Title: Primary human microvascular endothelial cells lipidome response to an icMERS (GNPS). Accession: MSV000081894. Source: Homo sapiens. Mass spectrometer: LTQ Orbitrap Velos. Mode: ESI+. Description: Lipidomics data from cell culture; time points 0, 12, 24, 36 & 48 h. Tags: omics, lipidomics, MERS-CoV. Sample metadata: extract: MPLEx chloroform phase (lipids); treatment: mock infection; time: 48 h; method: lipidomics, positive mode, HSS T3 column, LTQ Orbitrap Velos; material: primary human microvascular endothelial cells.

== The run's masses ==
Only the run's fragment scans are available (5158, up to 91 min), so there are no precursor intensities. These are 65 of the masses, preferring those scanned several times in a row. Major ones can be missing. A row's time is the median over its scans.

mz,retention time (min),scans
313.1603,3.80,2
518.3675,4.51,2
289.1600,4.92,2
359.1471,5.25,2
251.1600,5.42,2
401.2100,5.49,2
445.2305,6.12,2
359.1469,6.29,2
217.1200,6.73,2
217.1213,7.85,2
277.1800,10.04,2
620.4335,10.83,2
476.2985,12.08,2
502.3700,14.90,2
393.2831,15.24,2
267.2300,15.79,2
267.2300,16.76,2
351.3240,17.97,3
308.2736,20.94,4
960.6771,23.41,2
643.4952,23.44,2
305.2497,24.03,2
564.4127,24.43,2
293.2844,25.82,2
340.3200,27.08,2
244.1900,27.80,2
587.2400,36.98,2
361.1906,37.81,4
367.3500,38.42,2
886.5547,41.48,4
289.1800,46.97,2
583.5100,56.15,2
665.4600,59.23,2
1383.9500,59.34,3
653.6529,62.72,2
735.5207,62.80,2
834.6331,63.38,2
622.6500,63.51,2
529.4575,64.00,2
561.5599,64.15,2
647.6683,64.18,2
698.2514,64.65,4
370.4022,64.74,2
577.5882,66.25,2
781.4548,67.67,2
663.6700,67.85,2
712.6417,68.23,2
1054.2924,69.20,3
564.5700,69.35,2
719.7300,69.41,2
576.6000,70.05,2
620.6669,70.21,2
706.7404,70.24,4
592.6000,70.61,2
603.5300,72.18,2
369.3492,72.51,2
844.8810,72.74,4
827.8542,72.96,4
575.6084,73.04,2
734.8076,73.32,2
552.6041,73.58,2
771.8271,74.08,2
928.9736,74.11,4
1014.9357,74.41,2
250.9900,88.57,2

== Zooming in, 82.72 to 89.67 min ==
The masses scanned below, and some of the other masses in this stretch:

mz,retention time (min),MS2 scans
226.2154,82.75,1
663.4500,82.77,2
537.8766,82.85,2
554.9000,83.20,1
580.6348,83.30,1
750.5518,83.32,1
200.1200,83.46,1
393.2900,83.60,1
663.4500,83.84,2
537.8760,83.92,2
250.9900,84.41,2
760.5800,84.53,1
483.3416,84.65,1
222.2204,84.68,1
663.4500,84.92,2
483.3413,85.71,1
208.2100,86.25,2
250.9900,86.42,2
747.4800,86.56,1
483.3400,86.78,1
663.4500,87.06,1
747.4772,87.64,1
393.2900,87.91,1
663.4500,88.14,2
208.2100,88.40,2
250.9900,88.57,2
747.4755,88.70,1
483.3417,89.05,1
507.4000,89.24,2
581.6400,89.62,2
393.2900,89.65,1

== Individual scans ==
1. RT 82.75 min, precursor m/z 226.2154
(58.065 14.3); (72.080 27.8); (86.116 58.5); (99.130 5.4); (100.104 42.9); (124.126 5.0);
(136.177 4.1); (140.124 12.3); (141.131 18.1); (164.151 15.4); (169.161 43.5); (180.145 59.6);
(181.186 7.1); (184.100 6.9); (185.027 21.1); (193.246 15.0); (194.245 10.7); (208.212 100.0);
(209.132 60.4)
Small ions: 72.080 C4H10N+, 58.065 C3H8N+.

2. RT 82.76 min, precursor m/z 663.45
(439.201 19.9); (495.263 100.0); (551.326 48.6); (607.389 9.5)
Losses: C4H8 (butene) to 607.389. Neutral formula C42H63O4P ([M+H]+); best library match Tris(2,4-di-tert-butylphenyl)phosphate, SMILES CC(C)(C)c1ccc(OP(=O)(Oc2ccc(C(C)(C)C)cc2C(C)(C)C)Oc2ccc(C(C)(C)C)cc2C(C)(C)C)c(C(C)(C)C)c1.

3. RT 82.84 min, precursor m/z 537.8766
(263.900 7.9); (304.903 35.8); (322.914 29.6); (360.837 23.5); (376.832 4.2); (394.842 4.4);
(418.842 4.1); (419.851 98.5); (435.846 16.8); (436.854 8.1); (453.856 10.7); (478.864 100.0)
Reads as inorganic or metal-containing ion. (p = 0.80)

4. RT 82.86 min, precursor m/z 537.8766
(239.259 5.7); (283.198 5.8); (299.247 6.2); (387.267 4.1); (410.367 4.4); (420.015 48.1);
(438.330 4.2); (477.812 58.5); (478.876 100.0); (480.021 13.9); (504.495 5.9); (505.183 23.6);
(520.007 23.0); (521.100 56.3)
Reads as inorganic or metal-containing ion. This scan alone may not settle the call. (p = 0.78)

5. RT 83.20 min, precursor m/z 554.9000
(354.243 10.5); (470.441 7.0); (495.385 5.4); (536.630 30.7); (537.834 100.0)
Reads as inorganic or metal-containing ion. (p = 0.80)

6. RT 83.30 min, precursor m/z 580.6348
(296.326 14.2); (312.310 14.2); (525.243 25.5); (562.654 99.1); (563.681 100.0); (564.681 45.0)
Reads as inorganic or metal-containing ion. (p = 0.65)

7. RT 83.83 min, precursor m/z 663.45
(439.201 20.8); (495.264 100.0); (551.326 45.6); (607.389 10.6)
C42H63O4P, seen as [M+H]+. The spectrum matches Tris(2,4-di-tert-butylphenyl)phosphate, CC(C)(C)c1ccc(OP(=O)(Oc2ccc(C(C)(C)C)cc2C(C)(C)C)Oc2ccc(C(C)(C)C)cc2C(C)(C)C)c(C(C)(C)C)c1 (MSI level 2). Regioisomers cannot be ruled out by MS2. Class: Organic phosphoric acids and derivatives.

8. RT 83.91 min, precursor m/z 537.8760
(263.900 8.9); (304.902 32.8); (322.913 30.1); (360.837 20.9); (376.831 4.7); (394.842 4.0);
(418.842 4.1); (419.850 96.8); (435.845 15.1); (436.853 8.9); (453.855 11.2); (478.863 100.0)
Reads as inorganic or metal-containing ion. (p = 0.80)

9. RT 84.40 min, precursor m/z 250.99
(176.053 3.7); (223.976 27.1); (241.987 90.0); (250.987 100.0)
Reads as inorganic or metal-containing ion. (p = 0.80)

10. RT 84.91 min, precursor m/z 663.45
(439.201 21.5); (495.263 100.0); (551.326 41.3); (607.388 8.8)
Peaks explained: 607.388 C38H56O4P+, 551.326 C34H48O4P+, 495.263 C30H40O4P+, 439.201 C26H32O4P+. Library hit: Tris(2,4-di-tert-butylphenyl)phosphate; C42H63O4P; [M+H]+; CC(C)(C)c1ccc(OP(=O)(Oc2ccc(C(C)(C)C)cc2C(C)(C)C)Oc2ccc(C(C)(C)C)cc2C(C)(C)C)c(C(C)(C)C)c1. (Organic acids and derivatives / Organic phosphoric acids and derivatives)

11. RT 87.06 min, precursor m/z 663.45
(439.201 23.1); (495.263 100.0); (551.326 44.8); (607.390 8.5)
Assigned product ions: 607.390 C38H56O4P+, 551.326 C34H48O4P+, 495.263 C30H40O4P+, 439.201 C26H32O4P+. Level 2: Tris(2,4-di-tert-butylphenyl)phosphate | C42H63O4P | [M+H]+ | c1cc(C(C)(C)C)cc(C(C)(C)C)c1OP(=O)(Oc1ccc(C(C)(C)C)cc1C(C)(C)C)Oc1ccc(C(C)(C)C)cc1C(C)(C)C. (Organic acids and derivatives / Organic phosphoric acids and derivatives)

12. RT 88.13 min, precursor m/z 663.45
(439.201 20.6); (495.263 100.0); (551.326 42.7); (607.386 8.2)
Level 2: Tris(2,4-di-tert-butylphenyl)phosphate | C42H63O4P | [M+H]+ | c1cc(C(C)(C)C)cc(C(C)(C)C)c1OP(=O)(Oc1ccc(C(C)(C)C)cc1C(C)(C)C)Oc1ccc(C(C)(C)C)cc1C(C)(C)C. Belongs to Organic acids and derivatives / Organic phosphoric acids and derivatives.

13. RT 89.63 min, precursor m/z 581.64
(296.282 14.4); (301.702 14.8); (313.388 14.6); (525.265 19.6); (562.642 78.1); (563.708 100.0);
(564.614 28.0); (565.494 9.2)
Reads as inorganic or metal-containing ion. (p = 0.65)

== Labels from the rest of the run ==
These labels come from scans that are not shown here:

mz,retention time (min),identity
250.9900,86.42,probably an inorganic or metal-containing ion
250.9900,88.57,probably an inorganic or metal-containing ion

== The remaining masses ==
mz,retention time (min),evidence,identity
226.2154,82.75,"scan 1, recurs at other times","unknown (perhaps background, or a peak's tail)"
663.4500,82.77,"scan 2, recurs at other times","putatively Tris(2,4-di-tert-butylphenyl)phosphate, C42H63O4P [M+H]+, usually a lab contaminant (perhaps background, or a peak's tail)"
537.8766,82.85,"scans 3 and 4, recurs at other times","probably an inorganic or metal-containing ion (perhaps background, or a peak's tail)"
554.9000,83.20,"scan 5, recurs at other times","probably an inorganic or metal-containing ion (perhaps background, or a peak's tail)"
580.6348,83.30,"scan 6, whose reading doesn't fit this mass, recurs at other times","unknown (perhaps background, or a peak's tail)"
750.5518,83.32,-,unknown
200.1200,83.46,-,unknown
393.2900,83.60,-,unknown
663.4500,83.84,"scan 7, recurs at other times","putatively Tris(2,4-di-tert-butylphenyl)phosphate, C42H63O4P [M+H]+, usually a lab contaminant (perhaps background, or a peak's tail)"
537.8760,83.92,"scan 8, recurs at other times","probably an inorganic or metal-containing ion (perhaps background, or a peak's tail)"
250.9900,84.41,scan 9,probably an inorganic or metal-containing ion
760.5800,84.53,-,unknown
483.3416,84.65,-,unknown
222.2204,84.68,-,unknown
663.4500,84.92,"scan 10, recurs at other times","putatively Tris(2,4-di-tert-butylphenyl)phosphate, C42H63O4P [M+H]+, usually a lab contaminant (perhaps background, or a peak's tail)"
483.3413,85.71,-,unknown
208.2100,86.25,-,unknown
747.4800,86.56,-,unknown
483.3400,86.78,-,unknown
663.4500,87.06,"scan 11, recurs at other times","putatively Tris(2,4-di-tert-butylphenyl)phosphate, C42H63O4P [M+H]+, usually a lab contaminant (perhaps background, or a peak's tail)"
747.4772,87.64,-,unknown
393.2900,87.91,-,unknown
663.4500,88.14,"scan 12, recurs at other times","putatively Tris(2,4-di-tert-butylphenyl)phosphate, C42H63O4P [M+H]+, usually a lab contaminant (perhaps background, or a peak's tail)"
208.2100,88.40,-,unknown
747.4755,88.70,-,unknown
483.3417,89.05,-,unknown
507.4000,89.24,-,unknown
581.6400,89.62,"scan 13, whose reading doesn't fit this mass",unknown
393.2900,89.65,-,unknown